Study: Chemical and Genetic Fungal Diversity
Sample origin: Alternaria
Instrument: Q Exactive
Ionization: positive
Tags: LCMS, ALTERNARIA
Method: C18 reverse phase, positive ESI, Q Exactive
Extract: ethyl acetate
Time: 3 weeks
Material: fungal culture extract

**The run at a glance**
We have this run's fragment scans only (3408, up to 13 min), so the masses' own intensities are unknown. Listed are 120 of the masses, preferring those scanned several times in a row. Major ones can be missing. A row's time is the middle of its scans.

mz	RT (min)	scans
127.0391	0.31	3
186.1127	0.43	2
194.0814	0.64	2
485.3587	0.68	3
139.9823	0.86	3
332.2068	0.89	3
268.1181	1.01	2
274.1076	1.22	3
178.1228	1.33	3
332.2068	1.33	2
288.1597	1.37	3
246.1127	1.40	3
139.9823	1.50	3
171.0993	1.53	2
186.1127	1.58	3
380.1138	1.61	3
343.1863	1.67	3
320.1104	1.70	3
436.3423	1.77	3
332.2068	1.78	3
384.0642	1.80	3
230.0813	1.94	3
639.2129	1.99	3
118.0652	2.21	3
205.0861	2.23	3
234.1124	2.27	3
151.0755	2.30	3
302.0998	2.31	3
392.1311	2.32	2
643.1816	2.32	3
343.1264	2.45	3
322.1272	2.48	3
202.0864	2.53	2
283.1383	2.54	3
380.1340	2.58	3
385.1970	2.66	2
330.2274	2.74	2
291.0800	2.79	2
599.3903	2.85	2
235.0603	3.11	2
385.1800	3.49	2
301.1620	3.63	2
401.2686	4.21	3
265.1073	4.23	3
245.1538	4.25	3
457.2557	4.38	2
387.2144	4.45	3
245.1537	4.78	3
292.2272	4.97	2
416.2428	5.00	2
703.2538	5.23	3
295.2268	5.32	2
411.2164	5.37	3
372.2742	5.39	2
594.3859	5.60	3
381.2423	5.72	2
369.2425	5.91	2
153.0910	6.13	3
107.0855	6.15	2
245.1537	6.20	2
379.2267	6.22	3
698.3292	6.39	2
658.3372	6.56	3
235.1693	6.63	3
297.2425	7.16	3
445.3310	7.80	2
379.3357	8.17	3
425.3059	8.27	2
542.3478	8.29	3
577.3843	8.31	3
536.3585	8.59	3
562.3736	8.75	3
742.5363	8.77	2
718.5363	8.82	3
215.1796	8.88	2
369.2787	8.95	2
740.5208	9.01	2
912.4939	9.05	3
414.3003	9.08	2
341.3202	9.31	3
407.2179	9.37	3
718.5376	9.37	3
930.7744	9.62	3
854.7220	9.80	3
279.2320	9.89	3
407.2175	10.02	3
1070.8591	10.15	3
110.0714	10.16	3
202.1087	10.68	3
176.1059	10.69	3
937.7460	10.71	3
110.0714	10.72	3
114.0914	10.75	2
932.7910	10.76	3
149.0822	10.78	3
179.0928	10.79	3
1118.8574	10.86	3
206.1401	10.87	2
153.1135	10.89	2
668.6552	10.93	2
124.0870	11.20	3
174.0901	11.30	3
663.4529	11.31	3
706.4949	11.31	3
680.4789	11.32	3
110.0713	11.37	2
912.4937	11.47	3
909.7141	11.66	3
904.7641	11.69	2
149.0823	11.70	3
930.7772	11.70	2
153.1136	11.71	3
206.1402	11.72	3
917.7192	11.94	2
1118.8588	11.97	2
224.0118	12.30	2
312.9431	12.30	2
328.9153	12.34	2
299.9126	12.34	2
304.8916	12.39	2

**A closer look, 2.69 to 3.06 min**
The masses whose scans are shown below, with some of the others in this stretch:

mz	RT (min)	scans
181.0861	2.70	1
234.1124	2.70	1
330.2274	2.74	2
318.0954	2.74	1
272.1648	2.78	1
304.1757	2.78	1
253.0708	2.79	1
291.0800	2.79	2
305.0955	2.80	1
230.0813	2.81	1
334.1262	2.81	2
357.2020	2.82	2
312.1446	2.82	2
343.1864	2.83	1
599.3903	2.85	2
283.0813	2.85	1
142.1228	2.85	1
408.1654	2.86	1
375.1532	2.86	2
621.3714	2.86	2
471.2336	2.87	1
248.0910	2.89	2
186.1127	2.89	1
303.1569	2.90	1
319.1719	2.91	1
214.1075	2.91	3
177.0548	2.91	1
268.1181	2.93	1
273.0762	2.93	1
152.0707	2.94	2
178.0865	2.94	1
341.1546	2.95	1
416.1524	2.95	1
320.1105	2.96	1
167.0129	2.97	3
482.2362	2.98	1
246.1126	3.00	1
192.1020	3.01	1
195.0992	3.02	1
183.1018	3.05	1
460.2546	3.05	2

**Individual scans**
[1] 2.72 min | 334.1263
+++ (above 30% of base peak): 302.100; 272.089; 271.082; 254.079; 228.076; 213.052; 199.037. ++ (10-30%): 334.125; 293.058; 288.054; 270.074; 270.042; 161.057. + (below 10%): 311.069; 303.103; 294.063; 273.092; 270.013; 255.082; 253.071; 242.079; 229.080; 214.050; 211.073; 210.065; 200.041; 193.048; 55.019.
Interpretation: [M+Na]+ of C15H21NO6, probably Spirostaphylotrichin X, CCC=C1C=CC(=O)C(O)C12C(=O)N(OC)C(C)(OC)C2O.
Peak assignments:
161.057: C8H10NaO2+
199.037: C10H8NaO3+
211.073: C12H12NaO2+
213.052: C11H10NaO3+
228.076: C12H13NaO3+•
253.071: C12H13O6+ (C3H8NNa lost)
272.089: C13H15NNaO4+ (C2H6O2 lost)
302.100: C14H17NNaO5+ (CH4O lost)
334.125: C15H21NNaO6+ (precursor)
Candidates for C15H21NO6 [M+Na]+, with the chance of each:
Spirostaphylotrichin X, CCC=C1C=CC(=O)C(O)C12C(=O)N(OC)C(C)(OC)C2O 0.71
not listed 0.29

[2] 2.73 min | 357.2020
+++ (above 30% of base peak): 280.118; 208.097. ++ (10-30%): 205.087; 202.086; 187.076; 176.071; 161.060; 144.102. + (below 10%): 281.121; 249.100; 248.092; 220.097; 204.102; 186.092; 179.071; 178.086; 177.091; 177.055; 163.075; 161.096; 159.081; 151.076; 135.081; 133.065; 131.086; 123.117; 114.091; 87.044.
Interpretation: Tentative composition C17H29N2O6+.
Peak assignments:
87.044: C4H7O2+
114.091: C6H12NO+
123.117: C9H15+
131.086: C10H11+
133.065: C9H9O+
135.081: C9H11O+
144.102: C7H14NO2+
151.076: C9H11O2+
159.081: C11H11O+
161.060: C10H9O2+
161.096: C11H13O+
163.075: C10H11O2+
176.071: C10H10NO2+
177.055: C10H9O3+
177.091: C11H13O2+
178.086: C10H12NO2+
179.071: C10H11O3+
186.092: C12H12NO+
187.076: C12H11O2+
208.097: C11H14NO3+
280.118: C14H18NO5+

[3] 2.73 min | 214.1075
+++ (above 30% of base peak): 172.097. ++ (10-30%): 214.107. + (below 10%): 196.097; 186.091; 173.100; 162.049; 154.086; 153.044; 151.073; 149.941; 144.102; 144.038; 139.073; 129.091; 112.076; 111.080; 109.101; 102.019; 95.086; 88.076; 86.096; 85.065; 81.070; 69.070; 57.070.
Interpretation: Likely formula C10H15NO4 ([M+H]+, ion C10H16NO4+).
Peak assignments:
57.070: C4H9+
85.065: C5H9O+
86.096: C5H12N+
172.097: C8H14NO3+ (C2H2O lost)
214.107: C10H16NO4+ (precursor)

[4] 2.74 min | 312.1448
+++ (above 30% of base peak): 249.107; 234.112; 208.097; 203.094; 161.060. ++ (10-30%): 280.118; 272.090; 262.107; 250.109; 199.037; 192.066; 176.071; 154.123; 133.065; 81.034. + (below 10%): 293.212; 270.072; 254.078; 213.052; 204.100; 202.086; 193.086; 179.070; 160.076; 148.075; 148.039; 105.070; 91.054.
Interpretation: Comes out with scan 1, and the two masses fit one molecule, C15H21NO6, as [M+Na]+ there and [M+H]+ here. That would make the ion C15H22NO6+.
Peak assignments:
81.034: C5H5O+
91.054: C7H7+
105.070: C8H9+
133.065: C9H9O+
148.039: C8H6NO2+
148.075: C9H10NO+
154.123: C9H16NO+
160.076: C10H10NO+
161.060: C10H9O2+
176.071: C10H10NO2+
179.070: C10H11O3+
192.066: C10H10NO3+
193.086: C11H13O3+
202.086: C12H12NO2+
203.094: C12H13NO2+•
208.097: C11H14NO3+
234.112: C13H16NO3+ (C2H6O3 lost)
262.107: C14H16NO4+
280.118: C14H18NO5+ (CH4O lost)

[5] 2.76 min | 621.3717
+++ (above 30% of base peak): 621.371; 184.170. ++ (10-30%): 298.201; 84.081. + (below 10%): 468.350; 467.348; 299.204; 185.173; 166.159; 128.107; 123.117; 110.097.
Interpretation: By mass alone: 166.159 C11H20N+, 84.081 C5H10N+. Possible markers: 84.081 (lysine or pipecolate immonium).

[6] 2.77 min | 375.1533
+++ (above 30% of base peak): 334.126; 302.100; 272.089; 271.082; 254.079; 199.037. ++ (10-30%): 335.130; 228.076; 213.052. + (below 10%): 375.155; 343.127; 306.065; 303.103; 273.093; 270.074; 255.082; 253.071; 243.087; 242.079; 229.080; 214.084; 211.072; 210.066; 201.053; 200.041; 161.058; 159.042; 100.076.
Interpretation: Tentative composition C17H24N2NaO6+. Another ion of the same compound would help confirm this.
Peak assignments:
161.058: C8H10NaO2+
199.037: C10H8NaO3+
213.052: C11H10NaO3+
228.076: C12H13NaO3+•
254.079: C13H13NNaO3+
270.074: C13H13NNaO4+
271.082: C13H14NNaO4+•
272.089: C13H15NNaO4+
302.100: C14H17NNaO5+ (C3H7NO lost)
334.126: C15H21NNaO6+ (C2H3N lost)
375.155: C17H24N2NaO6+ (precursor)

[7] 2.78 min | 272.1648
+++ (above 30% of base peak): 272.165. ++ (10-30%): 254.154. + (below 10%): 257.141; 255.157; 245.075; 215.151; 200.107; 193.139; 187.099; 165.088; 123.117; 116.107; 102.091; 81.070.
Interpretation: Likely formula C17H21NO2 ([M+H]+, ion C17H22NO2+).
Peak assignments:
81.070: C6H9+
102.091: C5H12NO+
116.107: C6H14NO+
123.117: C9H15+
187.099: C12H13NO+•
200.107: C13H14NO+ (C4H8O lost)
254.154: C17H20NO+ (H2O lost)
257.141: C16H19NO2+•
272.165: C17H22NO2+ (precursor)

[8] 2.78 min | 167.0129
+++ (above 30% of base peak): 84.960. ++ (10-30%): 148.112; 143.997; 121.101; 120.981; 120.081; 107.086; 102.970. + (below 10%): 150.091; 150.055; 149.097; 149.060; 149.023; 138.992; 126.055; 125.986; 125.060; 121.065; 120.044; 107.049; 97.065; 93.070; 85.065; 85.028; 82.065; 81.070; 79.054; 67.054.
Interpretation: Likely calcium adduct ion: CaC5H7N2O2+. This scan alone may not settle the call.

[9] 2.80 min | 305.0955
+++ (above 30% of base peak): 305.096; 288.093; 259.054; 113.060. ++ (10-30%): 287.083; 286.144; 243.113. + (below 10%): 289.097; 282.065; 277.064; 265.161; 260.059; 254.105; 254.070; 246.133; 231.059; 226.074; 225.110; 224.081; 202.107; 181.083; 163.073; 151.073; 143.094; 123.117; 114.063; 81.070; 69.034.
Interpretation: Tentative composition C15H17N2O3S+.
Peak assignments:
69.034: C4H5O+
81.070: C6H9+
113.060: C6H9O2+
231.059: C12H11N2OS+ (C3H6O2 lost)
243.113: C14H15N2O2+ (CH2OS lost)
259.054: C13H11N2O2S+ (C2H6O lost)
277.064: C13H13N2O3S+ (C2H4 lost)
288.093: C15H16N2O2S+•
305.096: C15H17N2O3S+ (precursor)

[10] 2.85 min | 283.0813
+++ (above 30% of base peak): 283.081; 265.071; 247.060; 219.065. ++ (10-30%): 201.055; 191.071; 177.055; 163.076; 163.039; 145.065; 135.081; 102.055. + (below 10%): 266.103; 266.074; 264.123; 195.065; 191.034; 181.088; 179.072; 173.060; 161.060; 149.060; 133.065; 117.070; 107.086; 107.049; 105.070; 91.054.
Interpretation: Likely formula C13H14O7 ([M+H]+, ion C13H15O7+).
Peak assignments:
91.054: C7H7+
105.070: C8H9+
107.049: C7H7O+
107.086: C8H11+
117.070: C9H9+
133.065: C9H9O+
135.081: C9H11O+
145.065: C10H9O+
149.060: C9H9O2+
161.060: C10H9O2+
163.039: C9H7O3+
163.076: C10H11O2+
173.060: C11H9O2+
177.055: C10H9O3+
191.034: C10H7O4+ (C3H8O3 lost)
191.071: C11H11O3+ (C2H4O4 lost)
195.065: C10H11O4+ (C3H4O3 lost)
201.055: C12H9O3+
219.065: C12H11O4+ (CH2O2 + H2O lost)
247.060: C13H11O5+ (2 H2O lost)
265.071: C13H13O6+ (H2O lost)
283.081: C13H15O7+ (precursor)

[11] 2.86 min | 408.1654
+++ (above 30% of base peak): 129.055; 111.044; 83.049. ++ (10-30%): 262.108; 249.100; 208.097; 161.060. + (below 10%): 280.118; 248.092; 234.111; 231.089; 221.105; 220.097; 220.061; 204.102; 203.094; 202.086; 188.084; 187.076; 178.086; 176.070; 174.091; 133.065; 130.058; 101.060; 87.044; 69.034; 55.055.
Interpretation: Likely formula C20H25NO8 ([M+H]+, ion C20H26NO8+).
Peak assignments:
55.055: C4H7+
69.034: C4H5O+
83.049: C5H7O+
87.044: C4H7O2+
101.060: C5H9O2+
111.044: C6H7O2+
129.055: C6H9O3+
133.065: C9H9O+
161.060: C10H9O2+
176.070: C10H10NO2+
178.086: C10H12NO2+
187.076: C12H11O2+
202.086: C12H12NO2+
204.102: C12H14NO2+
208.097: C11H14NO3+
220.097: C12H14NO3+
248.092: C13H14NO4+
249.100: C13H15NO4+•
262.108: C14H16NO4+
280.118: C14H18NO5+

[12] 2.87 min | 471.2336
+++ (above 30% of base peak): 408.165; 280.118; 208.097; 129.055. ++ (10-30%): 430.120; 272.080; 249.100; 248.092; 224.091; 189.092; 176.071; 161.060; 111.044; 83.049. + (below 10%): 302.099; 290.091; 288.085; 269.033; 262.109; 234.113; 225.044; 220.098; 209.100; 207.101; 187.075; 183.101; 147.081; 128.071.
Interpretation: By mass alone: 129.055 C6H9O3+, 128.071 C6H10NO2+, 111.044 C6H7O2+, 83.049 C5H7O+.

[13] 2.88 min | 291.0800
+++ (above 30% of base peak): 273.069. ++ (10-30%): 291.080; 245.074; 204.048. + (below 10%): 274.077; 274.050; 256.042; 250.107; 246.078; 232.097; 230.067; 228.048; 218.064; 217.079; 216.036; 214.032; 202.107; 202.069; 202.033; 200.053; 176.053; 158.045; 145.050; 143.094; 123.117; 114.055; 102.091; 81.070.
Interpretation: Ion formula C14H15N2O3S+; adduct and structure open.
Peak assignments:
204.048: C11H10NOS+ (C3H5NO2 lost)
245.074: C13H13N2OS+ (CH2O2 lost)
273.069: C14H13N2O2S+ (H2O lost)
291.080: C14H15N2O3S+ (precursor)

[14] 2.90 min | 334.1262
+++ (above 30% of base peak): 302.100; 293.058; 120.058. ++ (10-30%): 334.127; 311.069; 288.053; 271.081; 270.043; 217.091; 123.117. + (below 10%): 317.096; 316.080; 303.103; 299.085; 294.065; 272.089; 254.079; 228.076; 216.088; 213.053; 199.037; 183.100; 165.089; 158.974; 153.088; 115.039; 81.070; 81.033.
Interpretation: Likely formula C15H21NO6 ([M+Na]+, ion C15H21NNaO6+).
Peak assignments:
81.070: C6H9+
120.058: C8H8O+•
123.117: C9H15+
153.088: C7H14NaO2+
165.089: C8H14NaO2+
199.037: C10H8NaO3+
213.053: C11H10NaO3+
216.088: C9H14NO5+
272.089: C13H15NNaO4+ (C2H6O2 lost)
302.100: C14H17NNaO5+ (CH4O lost)
334.127: C15H21NNaO6+ (precursor)
Candidates for C15H21NO6 [M+Na]+, with the chance of each:
Spirostaphylotrichin X, CCC=C1C=CC(=O)C(O)C12C(=O)N(OC)C(C)(OC)C2O 0.34
not listed 0.66

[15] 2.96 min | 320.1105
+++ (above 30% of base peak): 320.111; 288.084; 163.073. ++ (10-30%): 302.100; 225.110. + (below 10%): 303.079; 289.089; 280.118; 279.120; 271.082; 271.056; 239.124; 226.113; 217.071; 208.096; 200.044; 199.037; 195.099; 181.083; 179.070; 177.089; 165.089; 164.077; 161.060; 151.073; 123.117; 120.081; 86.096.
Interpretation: Likely formula C14H19NO6 ([M+Na]+, ion C14H19NNaO6+).
Peak assignments:
151.073: C7H12NaO2+
163.073: C8H12NaO2+
181.083: C8H14NaO3+
195.099: C9H16NaO3+
288.084: C13H15NNaO5+ (CH4O lost)
302.100: C14H17NNaO5+ (H2O lost)
320.111: C14H19NNaO6+ (precursor)
Candidates for C14H19NO6 [M+Na]+, with the chance of each:
Triticone E, CCC=C1C=CC(=O)C(O)C12C(=O)N(OC)C(C)(O)C2O 0.13
not listed 0.87

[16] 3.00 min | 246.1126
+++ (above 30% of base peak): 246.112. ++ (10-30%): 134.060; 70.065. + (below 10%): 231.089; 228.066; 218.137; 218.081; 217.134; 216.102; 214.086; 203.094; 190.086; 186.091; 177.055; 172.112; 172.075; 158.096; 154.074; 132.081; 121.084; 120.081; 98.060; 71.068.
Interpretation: Ion formula C14H16NO3+; adduct and structure open.
Peak assignments:
70.065: C4H8N+
98.060: C5H8NO+
120.081: C8H10N+
132.081: C9H10N+
134.060: C8H8NO+
158.096: C11H12N+ (C3H4O3 lost)
172.075: C11H10NO+ (C3H6O2 lost)
172.112: C12H14N+ (C2H2O3 lost)
177.055: C10H9O3+ (C4H7N lost)
186.091: C12H12NO+ (C2H4O2 lost)
190.086: C11H12NO2+ (C3H4O lost)
203.094: C12H13NO2+•
214.086: C13H12NO2+ (CH4O lost)
216.102: C13H14NO2+ (CH2O lost)
218.081: C12H12NO3+ (C2H4 lost)
231.089: C13H13NO3+•
246.112: C14H16NO3+ (precursor)

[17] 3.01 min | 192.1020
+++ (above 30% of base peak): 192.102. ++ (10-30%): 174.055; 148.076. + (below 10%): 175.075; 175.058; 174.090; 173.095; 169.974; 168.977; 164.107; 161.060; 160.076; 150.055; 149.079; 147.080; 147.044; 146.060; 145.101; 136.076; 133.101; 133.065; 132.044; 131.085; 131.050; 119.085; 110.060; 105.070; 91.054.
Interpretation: Ion formula C11H14NO2+; adduct and structure open.
Peak assignments:
91.054: C7H7+
105.070: C8H9+ (C3H5NO2 lost)
110.060: C6H8NO+ (C5H6O lost)
119.085: C9H11+ (C2H3NO2 lost)
131.050: C9H7O+ (C2H7NO lost)
131.085: C10H11+ (CH3NO2 lost)
132.044: C8H6NO+ (C3H8O lost)
133.065: C9H9O+ (C2H5NO lost)
133.101: C10H13+ (CHNO2 lost)
136.076: C8H10NO+ (C3H4O lost)
146.060: C9H8NO+ (C2H6O lost)
147.044: C9H7O2+ (C2H7N lost)
147.080: C10H11O+ (CH3NO lost)
148.076: C9H10NO+ (C2H4O lost)
150.055: C8H8NO2+ (C3H6 lost)
160.076: C10H10NO+ (CH4O lost)
161.060: C10H9O2+ (CH5N lost)
164.107: C10H14NO+ (CO lost)
175.075: C11H11O2+ (NH3 lost)
192.102: C11H14NO2+ (precursor)

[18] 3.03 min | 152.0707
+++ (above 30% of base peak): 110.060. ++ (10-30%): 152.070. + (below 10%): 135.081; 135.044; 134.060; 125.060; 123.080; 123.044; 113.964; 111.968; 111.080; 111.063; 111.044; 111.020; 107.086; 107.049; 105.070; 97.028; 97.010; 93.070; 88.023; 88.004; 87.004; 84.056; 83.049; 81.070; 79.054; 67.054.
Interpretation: Likely formula C8H9NO2 ([M+H]+, ion C8H10NO2+).
Peak assignments:
79.054: C6H7+ (C2H3NO2 lost)
107.049: C7H7O+ (CH3NO lost)
110.060: C6H8NO+ (C2H2O lost)
111.044: C6H7O2+ (C2H3N lost)
125.060: C7H9O2+ (HCN lost)
152.070: C8H10NO2+ (precursor)
Candidates for C8H9NO2 [M+H]+, with the chance of each:
Acetaminophen, CC(=O)Nc1ccc(O)cc1 0.35
3-Acetamidophenol, CC(=O)Nc1cccc(O)c1 0.07
not listed 0.58

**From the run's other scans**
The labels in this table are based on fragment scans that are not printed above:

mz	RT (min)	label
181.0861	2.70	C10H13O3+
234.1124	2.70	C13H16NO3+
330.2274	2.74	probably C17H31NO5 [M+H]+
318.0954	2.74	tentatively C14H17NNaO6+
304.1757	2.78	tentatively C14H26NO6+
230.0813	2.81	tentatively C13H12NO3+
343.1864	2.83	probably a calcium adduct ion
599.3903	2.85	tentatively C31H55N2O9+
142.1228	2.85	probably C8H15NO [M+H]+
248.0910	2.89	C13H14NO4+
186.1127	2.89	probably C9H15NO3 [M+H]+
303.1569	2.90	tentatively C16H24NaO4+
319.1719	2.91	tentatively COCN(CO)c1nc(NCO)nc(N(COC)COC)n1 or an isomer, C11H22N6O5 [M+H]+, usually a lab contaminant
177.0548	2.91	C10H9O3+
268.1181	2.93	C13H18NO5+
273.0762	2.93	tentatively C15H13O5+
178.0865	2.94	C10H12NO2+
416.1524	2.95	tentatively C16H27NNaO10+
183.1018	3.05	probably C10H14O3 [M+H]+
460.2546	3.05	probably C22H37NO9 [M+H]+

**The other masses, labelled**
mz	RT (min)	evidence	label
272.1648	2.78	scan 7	probably C17H21NO2 [M+H]+
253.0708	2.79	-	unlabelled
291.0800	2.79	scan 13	C14H15N2O3S+
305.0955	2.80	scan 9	tentatively C15H17N2O3S+
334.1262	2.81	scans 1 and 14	likely Spirostaphylotrichin X, C15H21NO6 [M+Na]+
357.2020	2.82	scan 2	tentatively C17H29N2O6+
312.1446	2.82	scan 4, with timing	probably [M+H]+ of the molecule that gives 334.1262 (likely Spirostaphylotrichin X)
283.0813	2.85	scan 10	probably C13H14O7 [M+H]+
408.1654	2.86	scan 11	probably C20H25NO8 [M+H]+
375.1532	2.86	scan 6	tentatively C17H24N2NaO6+
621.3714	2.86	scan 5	unlabelled
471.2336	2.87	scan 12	unlabelled
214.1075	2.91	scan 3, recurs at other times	probably C10H15NO4 [M+H]+ (perhaps background, or a peak's tail)
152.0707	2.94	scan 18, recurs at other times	probably C8H9NO2 [M+H]+ (perhaps background, or a peak's tail)
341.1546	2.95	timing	probably [M+Na]+ of the molecule that gives 319.1719 (tentatively COCN(CO)c1nc(NCO)nc(N(COC)COC)n1 or an isomer), usually a lab contaminant
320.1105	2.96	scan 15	probably C14H19NO6 [M+Na]+
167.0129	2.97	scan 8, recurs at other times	probably a calcium adduct ion (perhaps background, or a peak's tail)
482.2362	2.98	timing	probably [M+Na]+ of the molecule that gives 460.2546 (C22H37NO9)
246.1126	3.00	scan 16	C14H16NO3+
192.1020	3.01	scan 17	C11H14NO2+
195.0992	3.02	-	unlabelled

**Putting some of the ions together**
- At 2.81 min, 2 masses probably come from one molecule, likely Spirostaphylotrichin X (C15H21NO6): 334.1262 [M+Na]+ and 312.1446 [M+H]+.
- At 2.91 min, 2 masses probably come from one molecule, tentatively COCN(CO)c1nc(NCO)nc(N(COC)COC)n1 or an isomer (C11H22N6O5), usually a lab contaminant: 319.1719 [M+H]+ and 341.1546 [M+Na]+.
- At 3.05 min, 2 masses probably come from one molecule, C22H37NO9: 460.2546 [M+H]+ and 482.2362 [M+Na]+.